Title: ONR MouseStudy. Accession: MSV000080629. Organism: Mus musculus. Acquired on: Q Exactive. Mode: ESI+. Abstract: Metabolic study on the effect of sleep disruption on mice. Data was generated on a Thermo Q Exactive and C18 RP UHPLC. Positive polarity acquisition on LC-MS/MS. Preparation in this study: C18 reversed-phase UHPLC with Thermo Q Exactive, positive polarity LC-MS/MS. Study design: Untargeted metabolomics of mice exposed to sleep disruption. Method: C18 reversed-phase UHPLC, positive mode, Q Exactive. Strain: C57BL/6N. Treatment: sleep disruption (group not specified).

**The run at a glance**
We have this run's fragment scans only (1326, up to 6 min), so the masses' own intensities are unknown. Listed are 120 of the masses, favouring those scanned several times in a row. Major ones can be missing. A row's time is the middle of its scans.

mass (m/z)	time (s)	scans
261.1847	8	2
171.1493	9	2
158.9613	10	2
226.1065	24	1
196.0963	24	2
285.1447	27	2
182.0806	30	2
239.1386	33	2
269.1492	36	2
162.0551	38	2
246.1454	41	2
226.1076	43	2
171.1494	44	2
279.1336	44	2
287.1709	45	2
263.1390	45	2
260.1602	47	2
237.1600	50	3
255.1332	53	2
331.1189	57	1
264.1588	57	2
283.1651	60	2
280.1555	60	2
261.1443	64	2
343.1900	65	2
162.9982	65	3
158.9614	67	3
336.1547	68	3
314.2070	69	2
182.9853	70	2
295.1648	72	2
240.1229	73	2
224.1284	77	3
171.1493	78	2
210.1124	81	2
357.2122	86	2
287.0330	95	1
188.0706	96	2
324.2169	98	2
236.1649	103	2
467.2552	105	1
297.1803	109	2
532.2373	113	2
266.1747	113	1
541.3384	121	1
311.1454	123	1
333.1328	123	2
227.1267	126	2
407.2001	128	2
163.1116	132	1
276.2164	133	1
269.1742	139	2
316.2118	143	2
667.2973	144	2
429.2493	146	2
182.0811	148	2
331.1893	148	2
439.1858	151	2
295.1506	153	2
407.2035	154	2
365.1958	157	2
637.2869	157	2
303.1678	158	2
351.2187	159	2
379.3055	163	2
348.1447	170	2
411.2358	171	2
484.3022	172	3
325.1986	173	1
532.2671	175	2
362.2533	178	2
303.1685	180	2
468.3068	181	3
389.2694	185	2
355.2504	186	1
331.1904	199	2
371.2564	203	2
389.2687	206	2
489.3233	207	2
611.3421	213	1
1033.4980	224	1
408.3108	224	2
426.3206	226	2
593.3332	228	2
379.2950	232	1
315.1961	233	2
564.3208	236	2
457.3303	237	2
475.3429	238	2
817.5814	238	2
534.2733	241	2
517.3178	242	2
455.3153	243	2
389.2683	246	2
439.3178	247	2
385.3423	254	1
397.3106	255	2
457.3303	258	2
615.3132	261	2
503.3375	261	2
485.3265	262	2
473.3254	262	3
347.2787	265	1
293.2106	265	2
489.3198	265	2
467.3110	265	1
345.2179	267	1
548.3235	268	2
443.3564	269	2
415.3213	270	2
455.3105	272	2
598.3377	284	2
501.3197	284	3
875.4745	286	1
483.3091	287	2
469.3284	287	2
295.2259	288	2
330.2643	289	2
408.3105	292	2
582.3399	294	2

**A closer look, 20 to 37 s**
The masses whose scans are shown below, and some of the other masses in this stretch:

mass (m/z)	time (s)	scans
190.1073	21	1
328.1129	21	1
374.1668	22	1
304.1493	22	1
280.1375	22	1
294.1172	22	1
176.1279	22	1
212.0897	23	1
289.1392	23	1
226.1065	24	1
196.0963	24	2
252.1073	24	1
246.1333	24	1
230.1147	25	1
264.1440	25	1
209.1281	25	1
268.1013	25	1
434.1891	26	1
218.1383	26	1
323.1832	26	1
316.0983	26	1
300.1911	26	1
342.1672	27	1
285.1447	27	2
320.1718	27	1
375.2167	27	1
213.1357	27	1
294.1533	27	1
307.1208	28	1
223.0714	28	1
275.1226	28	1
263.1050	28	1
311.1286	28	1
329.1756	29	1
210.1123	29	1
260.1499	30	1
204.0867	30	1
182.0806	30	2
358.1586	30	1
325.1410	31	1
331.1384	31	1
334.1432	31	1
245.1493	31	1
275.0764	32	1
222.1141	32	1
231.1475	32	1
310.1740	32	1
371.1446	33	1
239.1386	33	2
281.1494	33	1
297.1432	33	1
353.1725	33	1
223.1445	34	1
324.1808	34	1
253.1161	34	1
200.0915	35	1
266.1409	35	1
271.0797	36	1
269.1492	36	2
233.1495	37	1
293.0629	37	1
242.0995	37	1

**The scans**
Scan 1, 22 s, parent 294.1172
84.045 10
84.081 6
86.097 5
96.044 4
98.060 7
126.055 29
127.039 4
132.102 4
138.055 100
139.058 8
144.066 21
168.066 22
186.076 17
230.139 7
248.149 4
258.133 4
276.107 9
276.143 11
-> Putatively N-Acetylmuramic Acid (C11H19NO8, [M+H]+): CC(=O)NC1C(O)OC(CO)C(O)C1OC(C)C(=O)O. Class: Organic oxygen compounds / Organooxygen compounds.
Peaks: 84.045: C4H6NO+ | 96.044: C5H6NO+ (loss of C6H14O7) | 98.060: C5H8NO+ (loss of C6H12O7) | 126.055: C6H8NO2+ (loss of C5H12O6) | 127.039: C6H7O3+ (loss of C5H13NO5) | 138.055: C7H8NO2+ | 144.066: C6H10NO3+ (loss of C5H10O5) | 168.066: C8H10NO3+ | 186.076: C8H12NO4+ (loss of C3H8O4) | 276.107: C11H18NO7+ (loss of H2O)

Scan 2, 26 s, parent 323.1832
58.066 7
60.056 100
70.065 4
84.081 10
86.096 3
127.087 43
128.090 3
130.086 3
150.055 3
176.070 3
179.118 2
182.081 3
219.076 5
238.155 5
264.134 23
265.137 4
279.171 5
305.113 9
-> Tentative composition C14H23N6O3+. Confidence 0.58.
Peaks: 58.066: C3H8N+ | 70.065: C4H8N+ | 84.081: C5H10N+ | 127.087: C6H11N2O+ (loss of C8H12N4O2) | 219.076: C11H11N2O3+ (loss of C3H12N4) | 238.155: C12H20N3O2+ (loss of C2H3N3O) | 264.134: C13H18N3O3+ (loss of CH5N3)

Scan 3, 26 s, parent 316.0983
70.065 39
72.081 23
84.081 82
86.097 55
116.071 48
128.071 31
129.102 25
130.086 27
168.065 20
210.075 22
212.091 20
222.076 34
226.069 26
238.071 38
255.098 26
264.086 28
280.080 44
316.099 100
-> Elutes with scan 1, and the two masses fit one molecule, C11H19NO8, as [M+H]+ there and [M+Na]+ here. That would make the ion C11H19NNaO8+.
Ranked candidates for C11H19NO8 [M+Na]+: N-Acetylmuramic Acid, CC(=O)NC1C(O)OC(CO)C(O)C1OC(C)C(=O)O 0.18 | CC(=O)N(C(=O)C(C)O)C1C(O)OC(CO)C(O)C1O (in silico) 0.03 | something else 0.79
Peaks: 70.065: C4H8N+ | 72.081: C4H10N+ | 84.081: C5H10N+ | 86.097: C5H12N+ | 116.071: C5H10NO2+ | 128.071: C6H10NO2+ (loss of C5H9NaO6) | 130.086: C6H12NO2+ (loss of C5H7NaO6) | 168.065: C8H10NO3+ | 210.075: C10H12NO4+ | 212.091: C10H14NO4+ | 222.076: C11H12NO4+ | 226.069: C8H13NNaO5+ (loss of C3H6O3) | 238.071: C11H12NO5+ | 316.099: precursor

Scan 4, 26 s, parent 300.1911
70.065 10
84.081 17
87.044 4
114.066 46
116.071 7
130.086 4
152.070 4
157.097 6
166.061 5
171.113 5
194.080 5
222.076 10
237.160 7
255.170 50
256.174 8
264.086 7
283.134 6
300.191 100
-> Tentative composition C14H26N3O4+. This scan alone may not settle the call. Confidence 0.68.
Peaks: 70.065: C4H8N+ | 84.081: C5H10N+ | 87.044: C4H7O2+ | 114.066: C4H8N3O+ (loss of C10H18O3) | 130.086: C6H12NO2+ (loss of C8H14N2O2) | 152.070: C8H10NO2+ (loss of C6H16N2O2) | 157.097: C7H13N2O2+ (loss of C7H13NO2) | 171.113: C8H15N2O2+ (loss of C6H11NO2) | 237.160: C13H21N2O2+ (loss of CH5NO2) | 255.170: C13H23N2O3+ (loss of CH3NO) | 300.191: precursor

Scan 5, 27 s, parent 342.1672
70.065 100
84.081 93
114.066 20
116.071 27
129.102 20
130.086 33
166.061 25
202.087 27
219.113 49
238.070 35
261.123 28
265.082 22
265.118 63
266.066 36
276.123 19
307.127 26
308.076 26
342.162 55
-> Likely metal adduct ion. Confidence 0.58.

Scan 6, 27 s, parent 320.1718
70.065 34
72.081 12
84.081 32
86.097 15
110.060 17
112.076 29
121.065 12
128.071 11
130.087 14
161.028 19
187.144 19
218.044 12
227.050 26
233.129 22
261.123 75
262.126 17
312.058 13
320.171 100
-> C15H22N5O3+ fits the precursor's mass; [M+H]+ of C15H21N5O3. Structure not assigned.
Peaks: 70.065: C4H8N+ | 72.081: C4H10N+ | 84.081: C5H10N+ | 86.097: C5H12N+ | 110.060: C6H8NO+ | 112.076: C6H10NO+ | 121.065: C8H9O+ (loss of C7H13N5O2) | 128.071: C6H10NO2+ (loss of C9H12N4O) | 130.087: C6H12NO2+ (loss of C9H10N4O) | 187.144: C9H19N2O2+ (loss of C6H3N3O) | 218.044: C9H6N4O3+• | 233.129: C13H17N2O2+ (loss of C2H5N3O) | 261.123: C14H17N2O3+ (loss of CH5N3) | 320.171: precursor

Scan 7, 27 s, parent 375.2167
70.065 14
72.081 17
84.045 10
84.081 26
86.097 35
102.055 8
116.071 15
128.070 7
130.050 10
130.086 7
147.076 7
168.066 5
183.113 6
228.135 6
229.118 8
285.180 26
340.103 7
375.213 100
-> By mass alone: 147.076 C5H11N2O3+, 130.086 C6H12NO2+, 130.050 C5H8NO3+, 116.071 C5H10NO2+, 102.055 C4H8NO2+, 86.097 C5H12N+, 84.081 C5H10N+, 84.045 C4H6NO+, 72.081 C4H10N+, 70.065 C4H8N+. Commonly read as 86.097 (leucine or isoleucine immonium), 84.081 (lysine or pipecolate immonium), 84.045 (glutamate or glutamine fragment), though other structures fit.

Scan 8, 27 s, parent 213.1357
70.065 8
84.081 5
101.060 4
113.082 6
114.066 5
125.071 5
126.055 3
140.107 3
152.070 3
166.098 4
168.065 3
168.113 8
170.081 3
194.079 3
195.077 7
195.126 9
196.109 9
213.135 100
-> Tentative composition C9H17N4O2+. Confidence 0.85.
Peaks: 70.065: C4H8N+ (loss of C5H9N3O2) | 84.081: C5H10N+ (loss of C4H7N3O2) | 101.060: C5H9O2+ (loss of C4H8N4) | 113.082: C4H9N4+ (loss of C5H8O2) | 114.066: C4H8N3O+ (loss of C5H9NO) | 125.071: C6H9N2O+ (loss of C3H8N2O) | 126.055: C6H8NO2+ (loss of C3H9N3) | 140.107: C8H14NO+ (loss of CH3N3O) | 152.070: C8H10NO2+ (loss of CH7N3) | 166.098: C8H12N3O+ (loss of CH5NO) | 168.113: C8H14N3O+ (loss of CH3NO) | 196.109: C9H14N3O2+ (loss of NH3) | 213.135: precursor

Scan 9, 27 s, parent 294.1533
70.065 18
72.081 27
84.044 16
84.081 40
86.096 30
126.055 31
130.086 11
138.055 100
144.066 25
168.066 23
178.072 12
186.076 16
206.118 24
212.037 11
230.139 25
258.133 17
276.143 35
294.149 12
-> C12H24NO7+; most likely C12H23NO7 as [M+H]+. No structure assigned. Confidence 0.98.
Peaks: 70.065: C4H8N+ | 72.081: C4H10N+ | 84.044: C4H6NO+ | 84.081: C5H10N+ | 86.096: C5H12N+ | 126.055: C6H8NO2+ | 130.086: C6H12NO2+ (loss of C6H12O5) | 138.055: C7H8NO2+ | 144.066: C6H10NO3+ (loss of C6H14O4) | 230.139: C11H20NO4+ (loss of CH2O2 + H2O) | 258.133: C12H20NO5+ (loss of 2 H2O) | 276.143: C12H22NO6+ (loss of H2O)

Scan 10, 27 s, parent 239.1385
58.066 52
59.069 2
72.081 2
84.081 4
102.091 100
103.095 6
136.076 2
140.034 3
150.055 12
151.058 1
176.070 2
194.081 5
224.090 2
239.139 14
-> C12H19N2O3+; most likely C12H18N2O3 as [M+H]+. No structure assigned. This scan alone may not settle the call. Confidence 0.83.
Ranked candidates for C12H18N2O3 [M+H]+: 1-(1,3-benzodioxol-5-ylamino)-3-(dimethylamino)propan-2-ol, CN(C)CC(O)CNc1ccc2c(c1)OCO2 0.15 | something else 0.85
Peaks: 58.066: C3H8N+ (loss of C9H11NO3) | 102.091: C5H12NO+ (loss of C7H7NO2) | 150.055: C8H8NO2+ (loss of C4H11NO) | 194.081: C10H12NO3+ (loss of C2H7N) | 239.139: precursor

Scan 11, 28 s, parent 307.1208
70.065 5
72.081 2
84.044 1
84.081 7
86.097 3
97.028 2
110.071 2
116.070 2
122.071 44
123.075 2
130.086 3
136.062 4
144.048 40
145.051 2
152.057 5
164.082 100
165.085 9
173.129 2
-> C14H19N4O2S+; most likely C14H19N4O2S as [M]+. No structure assigned. Confidence 0.88.
Ranked candidates for C14H19N4O2S [M]+: CC(=O)Nc1nc(C)ncc1C[n+]1csc(CCO)c1C (in silico) 0.16 | CC(=O)OCCc1sc[n+](Cc2cnc(C)nc2N)c1C 0.08 | CC(=O)Nc1ccc(C[n+]2csc(CCO)c2C)c(N)n1 0.05 | something else 0.71
Peaks: 70.065: C4H8N+ | 84.081: C5H10N+ | 122.071: C6H8N3+ (loss of C8H11NO2S) | 144.048: C6H10NOS+ (loss of C8H9N3O) | 164.082: C8H10N3O+ (loss of C6H9NOS)

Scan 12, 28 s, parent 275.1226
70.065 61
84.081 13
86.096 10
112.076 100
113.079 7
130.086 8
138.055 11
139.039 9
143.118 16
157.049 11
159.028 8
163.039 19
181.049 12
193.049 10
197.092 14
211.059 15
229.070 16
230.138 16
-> C11H19N2O6+; most likely C11H18N2O6 as [M+H]+. No structure assigned. Confidence 0.98. Likely class: Carboxylic acids and derivatives.
Ranked candidates for C11H18N2O6 [M+H]+: CC(=O)NCCCC(NC(=O)CCC(=O)O)C(=O)O (in silico) 0.11 | CC(=O)NC(CCCNC(=O)CCC(=O)O)C(=O)O (in silico) 0.06 | something else 0.83
Peaks: 70.065: C4H8N+ | 84.081: C5H10N+ (loss of C6H9NO6) | 86.096: C5H12N+ (loss of C6H7NO6) | 112.076: C6H10NO+ (loss of C5H9NO5) | 130.086: C6H12NO2+ (loss of C5H7NO4) | 138.055: C7H8NO2+ (loss of C4H11NO4) | 139.039: C7H7O3+ (loss of C4H12N2O3) | 143.118: C7H15N2O+ (loss of C4H4O5) | 157.049: C7H9O4+ (loss of C4H10N2O2) | 163.039: C9H7O3+ | 181.049: C9H9O4+ | 193.049: C10H9O4+ | 197.092: C9H13N2O3+ (loss of C2H6O3) | 211.059: C10H11O5+ | 229.070: C10H13O6+ (loss of CH6N2)

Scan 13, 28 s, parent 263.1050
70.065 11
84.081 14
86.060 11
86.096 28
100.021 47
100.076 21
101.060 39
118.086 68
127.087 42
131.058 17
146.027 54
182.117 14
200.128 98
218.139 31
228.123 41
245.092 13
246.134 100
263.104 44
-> By mass alone: 118.086 C5H12NO2+, 86.096 C5H12N+, 86.060 C4H8NO+, 84.081 C5H10N+, 70.065 C4H8N+. Commonly read as 86.096 (leucine or isoleucine immonium), though other structures fit.

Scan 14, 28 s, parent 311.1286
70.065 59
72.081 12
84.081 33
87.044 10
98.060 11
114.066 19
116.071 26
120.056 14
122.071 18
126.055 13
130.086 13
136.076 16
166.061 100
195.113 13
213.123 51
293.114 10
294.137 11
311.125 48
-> By mass alone: 136.076 C8H10NO+, 122.071 C6H8N3+, 120.056 C6H6N3+, 116.071 C5H10NO2+, 114.066 C4H8N3O+, 98.060 C5H8NO+, 87.044 C4H7O2+, 84.081 C5H10N+, 72.081 C4H10N+, 70.065 C4H8N+. Commonly read as 136.076 (tyrosine immonium), 84.081 (lysine or pipecolate immonium), 70.065 (proline immonium), though other structures fit.

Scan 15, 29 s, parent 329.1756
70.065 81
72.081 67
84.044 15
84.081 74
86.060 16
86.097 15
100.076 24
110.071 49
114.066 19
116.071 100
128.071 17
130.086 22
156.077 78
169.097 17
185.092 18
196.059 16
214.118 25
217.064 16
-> By mass alone: 156.077 C6H10N3O2+, 130.086 C6H12NO2+, 116.071 C5H10NO2+, 114.066 C4H8N3O+, 110.071 C5H8N3+, 100.076 C5H10NO+, 86.097 C5H12N+, 86.060 C4H8NO+, 84.081 C5H10N+, 84.044 C4H6NO+, 72.081 C4H10N+, 70.065 C4H8N+. Commonly read as 110.071 (histidine immonium), 86.097 (leucine or isoleucine immonium), 84.081 (lysine or pipecolate immonium), though other structures fit.

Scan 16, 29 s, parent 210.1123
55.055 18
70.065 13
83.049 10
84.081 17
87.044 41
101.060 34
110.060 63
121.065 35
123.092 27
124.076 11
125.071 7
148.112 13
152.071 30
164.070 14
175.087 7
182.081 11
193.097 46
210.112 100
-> C11H16NO3+; most likely C11H15NO3 as [M+H]+. No structure assigned. Confidence 0.71.
Peaks: 55.055: C4H7+ (loss of C7H9NO3) | 70.065: C4H8N+ (loss of C7H8O3) | 83.049: C5H7O+ (loss of C6H9NO2) | 84.081: C5H10N+ (loss of C6H6O3) | 87.044: C4H7O2+ (loss of C7H9NO) | 101.060: C5H9O2+ (loss of C6H7NO) | 110.060: C6H8NO+ (loss of C5H8O2) | 121.065: C8H9O+ (loss of C3H7NO2) | 124.076: C7H10NO+ (loss of C4H6O2) | 148.112: C10H14N+ (loss of CH2O3) | 152.071: C8H10NO2+ (loss of C3H6O) | 164.070: C9H10NO2+ (loss of C2H6O) | 182.081: C9H12NO3+ (loss of C2H4) | 210.112: precursor

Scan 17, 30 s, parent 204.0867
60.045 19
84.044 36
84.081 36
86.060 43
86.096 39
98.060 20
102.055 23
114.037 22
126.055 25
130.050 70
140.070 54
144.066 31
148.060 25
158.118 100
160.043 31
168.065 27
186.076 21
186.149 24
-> C8H14NO5+; most likely C8H13NO5 as [M+H]+. No structure assigned. Confidence 0.94. Likely class: Carboxylic acids and derivatives.
Peaks: 60.045: C2H6NO+ (loss of C6H8O4) | 84.044: C4H6NO+ (loss of C4H8O4) | 84.081: C5H10N+ (loss of C3H4O5) | 86.060: C4H8NO+ (loss of C4H6O4) | 86.096: C5H12N+ (loss of C3H2O5) | 98.060: C5H8NO+ (loss of C3H6O4) | 102.055: C4H8NO2+ (loss of C4H6O3) | 126.055: C6H8NO2+ (loss of C2H6O3) | 130.050: C5H8NO3+ (loss of C3H6O2) | 140.070: C7H10NO2+ (loss of CH2O2 + H2O) | 144.066: C6H10NO3+ (loss of C2H4O2) | 148.060: C5H10NO4+ (loss of C3H4O) | 168.065: C8H10NO3+ (loss of 2 H2O) | 186.076: C8H12NO4+ (loss of H2O)

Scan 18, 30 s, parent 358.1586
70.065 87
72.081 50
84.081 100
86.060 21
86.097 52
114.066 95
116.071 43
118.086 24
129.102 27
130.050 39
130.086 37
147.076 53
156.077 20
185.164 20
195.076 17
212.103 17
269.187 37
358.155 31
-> Tentative composition C15H24N3O7+. This ion alone may not settle the call. Confidence 0.62.
Peaks: 70.065: C4H8N+ | 72.081: C4H10N+ | 84.081: C5H10N+ | 86.060: C4H8NO+ | 86.097: C5H12N+ | 114.066: C4H8N3O+ | 116.071: C5H10NO2+ | 118.086: C5H12NO2+ | 129.102: C6H13N2O+ | 130.050: C5H8NO3+ | 130.086: C6H12NO2+ | 147.076: C5H11N2O3+ | 156.077: C6H10N3O2+ | 185.164: C10H21N2O+ (loss of C5H3NO6) | 195.076: C9H11N2O3+ (loss of C6H13NO4) | 212.103: C9H14N3O3+ (loss of C6H10O4)

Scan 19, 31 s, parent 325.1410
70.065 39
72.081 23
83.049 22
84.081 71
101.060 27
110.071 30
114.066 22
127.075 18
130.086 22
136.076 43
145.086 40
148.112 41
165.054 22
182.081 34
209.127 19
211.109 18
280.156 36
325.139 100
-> C15H21N2O6+; most likely C15H20N2O6 as [M+H]+. No structure assigned. This scan alone may not settle the call. Confidence 0.77.
Peaks: 70.065: C4H8N+ | 72.081: C4H10N+ | 83.049: C5H7O+ | 84.081: C5H10N+ | 101.060: C5H9O2+ | 127.075: C7H11O2+ (loss of C8H10N2O4) | 130.086: C6H12NO2+ (loss of C9H9NO4) | 136.076: C8H10NO+ (loss of C7H11NO5) | 145.086: C7H13O3+ (loss of C8H8N2O3) | 148.112: C10H14N+ (loss of C5H7NO6) | 165.054: C9H9O3+ (loss of C6H12N2O3) | 182.081: C9H12NO3+ (loss of C6H9NO3) | 209.127: C11H17N2O2+ (loss of C4H4O4) | 211.109: C10H15N2O3+ (loss of C5H6O3) | 325.139: precursor

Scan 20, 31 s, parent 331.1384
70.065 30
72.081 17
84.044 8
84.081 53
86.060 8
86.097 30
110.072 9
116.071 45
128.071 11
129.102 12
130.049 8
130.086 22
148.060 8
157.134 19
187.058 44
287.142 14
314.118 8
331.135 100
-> By mass alone: 157.134 C8H17N2O+, 130.086 C6H12NO2+, 130.049 C5H8NO3+, 116.071 C5H10NO2+, 86.097 C5H12N+, 86.060 C4H8NO+, 84.081 C5H10N+, 84.044 C4H6NO+, 72.081 C4H10N+, 70.065 C4H8N+. Commonly read as 86.097 (leucine or isoleucine immonium), 84.081 (lysine or pipecolate immonium), 84.044 (glutamate or glutamine fragment), though other structures fit.

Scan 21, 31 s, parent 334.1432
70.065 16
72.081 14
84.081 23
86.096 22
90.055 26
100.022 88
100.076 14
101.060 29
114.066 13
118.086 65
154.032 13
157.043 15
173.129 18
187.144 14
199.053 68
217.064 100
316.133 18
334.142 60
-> Ranked ion formulas (unconfirmed): C13H24N3O5S+, score 0.56. The first would be C13H23N3O5S as [M+H]+. Under C13H24N3O5S+: assigned ions: 316.133 C13H22N3O4S+, 217.064 C8H13N2O3S+, 199.053 C8H11N2O2S+, 187.144 C9H19N2O2+, 173.129 C8H17N2O2+, 157.043 C6H9N2OS+, 154.032 C7H8NOS+, 118.086 C5H12NO2+, 114.066 C4H8N3O+, 101.060 C5H9O2+, 100.076 C5H10NO+, 100.022 C4H6NS+, 90.055 C3H8NO2+, 86.096 C5H12N+, 84.081 C5H10N+, 72.081 C4H10N+, 70.065 C4H8N+. Mass differences fit H2O to 316.133.

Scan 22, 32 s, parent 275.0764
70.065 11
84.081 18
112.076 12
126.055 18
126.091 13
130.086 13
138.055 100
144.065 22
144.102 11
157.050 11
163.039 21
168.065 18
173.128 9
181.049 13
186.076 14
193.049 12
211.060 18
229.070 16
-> Tentative composition C10H12N4NaO4+. This scan alone may not settle the call. Confidence 0.68.
Ranked candidates for C10H12N4O4 [M+Na]+: Deoxyinosine, O=c1[nH]cnc2c1ncn2C1CC(O)C(CO)O1 0.18 | something else 0.82
Peaks: 70.065: C4H8N+ | 84.081: C5H10N+ (loss of C5H2N3NaO4) | 112.076: C6H10NO+ (loss of C4H2N3NaO3) | 126.055: C6H8NO2+ (loss of C4H4N3NaO2) | 126.091: C7H12NO+ (loss of C3N3NaO3) | 138.055: C7H8NO2+ (loss of C3H4N3NaO2) | 144.065: C6H10NO3+ (loss of C4H2N3NaO) | 157.050: C7H9O4+ (loss of C3H3N4Na) | 168.065: C8H10NO3+ (loss of C2H2N3NaO) | 186.076: C8H12NO4+ (loss of C2N3Na) | 211.060: C9H8N4NaO+ (loss of CH2O2 + H2O) | 229.070: C9H10N4NaO2+ (loss of CH2O2)

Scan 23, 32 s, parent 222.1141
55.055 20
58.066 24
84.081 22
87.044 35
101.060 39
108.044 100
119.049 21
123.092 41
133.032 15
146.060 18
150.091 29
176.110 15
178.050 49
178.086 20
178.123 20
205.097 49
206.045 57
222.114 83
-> C12H16NO3+; most likely C12H15NO3 as [M+H]+. No structure assigned. Confidence 0.79.
Peaks: 55.055: C4H7+ (loss of C8H9NO3) | 58.066: C3H8N+ (loss of C9H8O3) | 84.081: C5H10N+ (loss of C7H6O3) | 87.044: C4H7O2+ (loss of C8H9NO) | 101.060: C5H9O2+ (loss of C7H7NO) | 108.044: C6H6NO+ (loss of C6H10O2) | 119.049: C8H7O+ (loss of C4H9NO2) | 146.060: C9H8NO+ (loss of C3H8O2) | 150.091: C9H12NO+ (loss of C3H4O2) | 178.050: C9H8NO3+ (loss of C3H8) | 178.086: C10H12NO2+ (loss of C2H4O) | 178.123: C11H16NO+ (loss of CO2) | 222.114: precursor

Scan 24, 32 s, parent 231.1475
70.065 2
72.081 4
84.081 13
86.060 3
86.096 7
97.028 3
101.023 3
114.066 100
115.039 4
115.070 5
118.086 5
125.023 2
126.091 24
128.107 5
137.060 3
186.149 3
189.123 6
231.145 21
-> By mass alone: 86.096 C5H12N+, 84.081 C5H10N+.

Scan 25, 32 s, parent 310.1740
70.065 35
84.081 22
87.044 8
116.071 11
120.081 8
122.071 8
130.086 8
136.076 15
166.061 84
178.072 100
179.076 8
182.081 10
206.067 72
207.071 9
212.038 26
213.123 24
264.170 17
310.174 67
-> Tentative composition C15H24N3O4+. This scan alone may not settle the call. Confidence 0.82.
Peaks: 70.065: C4H8N+ | 84.081: C5H10N+ | 87.044: C4H7O2+ | 116.071: C5H10NO2+ (loss of C10H14N2O2) | 120.081: C8H10N+ (loss of C7H14N2O4) | 122.071: C6H8N3+ (loss of C9H16O4) | 130.086: C6H12NO2+ (loss of C9H12N2O2) | 136.076: C8H10NO+ (loss of C7H14N2O3) | 166.061: C7H8N3O2+ (loss of C8H16O2) | 182.081: C9H12NO3+ (loss of C6H12N2O) | 213.123: C10H17N2O3+ (loss of C5H7NO) | 264.170: C14H22N3O2+ (loss of CH2O2) | 310.174: precursor

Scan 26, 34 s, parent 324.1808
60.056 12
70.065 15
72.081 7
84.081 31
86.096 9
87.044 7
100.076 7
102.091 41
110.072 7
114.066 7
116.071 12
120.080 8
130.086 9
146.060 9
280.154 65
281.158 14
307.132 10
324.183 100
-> Ranked ion formulas (unconfirmed): C17H26NO5+, score 0.60. Under C17H26NO5+: assigned product ions: 280.154 C15H22NO4+, 146.060 C9H8NO+, 130.086 C6H12NO2+, 120.080 C8H10N+, 116.071 C5H10NO2+, 102.091 C5H12NO+, 100.076 C5H10NO+, 87.044 C4H7O2+, 86.096 C5H12N+, 84.081 C5H10N+, 72.081 C4H10N+, 70.065 C4H8N+.

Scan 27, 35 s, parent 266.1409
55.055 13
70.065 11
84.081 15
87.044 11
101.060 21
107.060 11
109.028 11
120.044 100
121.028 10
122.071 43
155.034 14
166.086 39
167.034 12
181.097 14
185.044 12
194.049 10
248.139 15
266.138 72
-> By mass alone: 122.071 C6H8N3+, 107.060 C6H7N2+, 101.060 C5H9O2+, 87.044 C4H7O2+, 84.081 C5H10N+, 70.065 C4H8N+, 55.055 C4H7+. Commonly read as 84.081 (lysine or pipecolate immonium), though other structures fit.

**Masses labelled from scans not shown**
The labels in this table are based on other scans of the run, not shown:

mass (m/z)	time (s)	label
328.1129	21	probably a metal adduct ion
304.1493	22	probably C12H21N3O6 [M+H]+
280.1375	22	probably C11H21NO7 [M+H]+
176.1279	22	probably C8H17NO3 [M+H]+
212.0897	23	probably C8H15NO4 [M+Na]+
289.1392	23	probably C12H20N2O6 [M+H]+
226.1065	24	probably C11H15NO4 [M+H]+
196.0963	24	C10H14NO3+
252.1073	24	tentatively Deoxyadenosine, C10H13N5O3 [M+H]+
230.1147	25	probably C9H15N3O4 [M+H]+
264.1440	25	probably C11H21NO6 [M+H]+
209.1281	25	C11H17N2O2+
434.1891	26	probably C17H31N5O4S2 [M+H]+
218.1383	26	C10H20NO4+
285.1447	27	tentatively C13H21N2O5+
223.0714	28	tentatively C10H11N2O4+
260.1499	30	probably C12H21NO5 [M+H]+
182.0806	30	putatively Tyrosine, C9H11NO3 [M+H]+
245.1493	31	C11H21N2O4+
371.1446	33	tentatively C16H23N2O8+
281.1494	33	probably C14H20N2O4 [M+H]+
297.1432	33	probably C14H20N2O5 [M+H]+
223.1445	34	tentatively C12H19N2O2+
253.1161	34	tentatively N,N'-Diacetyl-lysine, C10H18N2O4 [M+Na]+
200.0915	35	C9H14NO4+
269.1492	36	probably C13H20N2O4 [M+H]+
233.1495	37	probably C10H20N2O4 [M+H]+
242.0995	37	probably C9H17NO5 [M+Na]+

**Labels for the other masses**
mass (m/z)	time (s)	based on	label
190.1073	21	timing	probably [M+H]+ of the molecule that gives 212.0897 (C8H15NO4)
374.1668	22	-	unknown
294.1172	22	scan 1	putatively N-Acetylmuramic Acid, C11H19NO8 [M+H]+
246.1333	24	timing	probably [M+H-H2O]+ of the molecule that gives 264.1440 (C11H21NO6)
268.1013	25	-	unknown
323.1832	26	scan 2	tentatively C14H23N6O3+
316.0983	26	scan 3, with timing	probably [M+Na]+ of the molecule that gives 294.1172 (putatively N-Acetylmuramic Acid)
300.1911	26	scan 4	tentatively C14H26N3O4+
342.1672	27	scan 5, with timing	probably [M+NH4]+ of the molecule that gives 325.1410 (C15H20N2O6)
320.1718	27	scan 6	probably C15H21N5O3 [M+H]+
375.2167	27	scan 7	unknown
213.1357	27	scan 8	tentatively C9H17N4O2+
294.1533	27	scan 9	probably C12H23NO7 [M+H]+
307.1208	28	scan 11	probably C14H19N4O2S [M]+
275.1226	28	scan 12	probably C11H18N2O6 [M+H]+
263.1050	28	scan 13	unknown
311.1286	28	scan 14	unknown
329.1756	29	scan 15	unknown
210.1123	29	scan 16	probably C11H15NO3 [M+H]+
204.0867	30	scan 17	probably C8H13NO5 [M+H]+
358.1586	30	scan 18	tentatively C15H24N3O7+
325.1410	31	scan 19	probably C15H20N2O6 [M+H]+
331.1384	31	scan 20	unknown
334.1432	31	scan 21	unknown
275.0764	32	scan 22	tentatively C10H12N4NaO4+
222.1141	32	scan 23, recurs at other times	probably C12H15NO3 [M+H]+ (perhaps background, or a peak's tail)
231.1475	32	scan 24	unknown
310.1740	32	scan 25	tentatively C15H24N3O4+
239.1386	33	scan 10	probably C12H18N2O3 [M+H]+
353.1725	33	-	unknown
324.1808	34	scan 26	unknown
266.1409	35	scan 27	unknown
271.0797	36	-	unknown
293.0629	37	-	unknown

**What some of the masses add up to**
- At 22 s, 2 masses probably come from one molecule, putatively N-Acetylmuramic Acid (C11H19NO8): 294.1172 [M+H]+ and 316.0983 [M+Na]+.
- At 23 s, 2 masses probably come from one molecule, C8H15NO4: 212.0897 [M+Na]+ and 190.1073 [M+H]+.
- At 25 s, 2 masses probably come from one molecule, C11H21NO6: 264.1440 [M+H]+ and 246.1333 [M+H-H2O]+.
- At 31 s, 2 masses probably come from one molecule, C15H20N2O6: 325.1410 [M+H]+ and 342.1672 [M+NH4]+.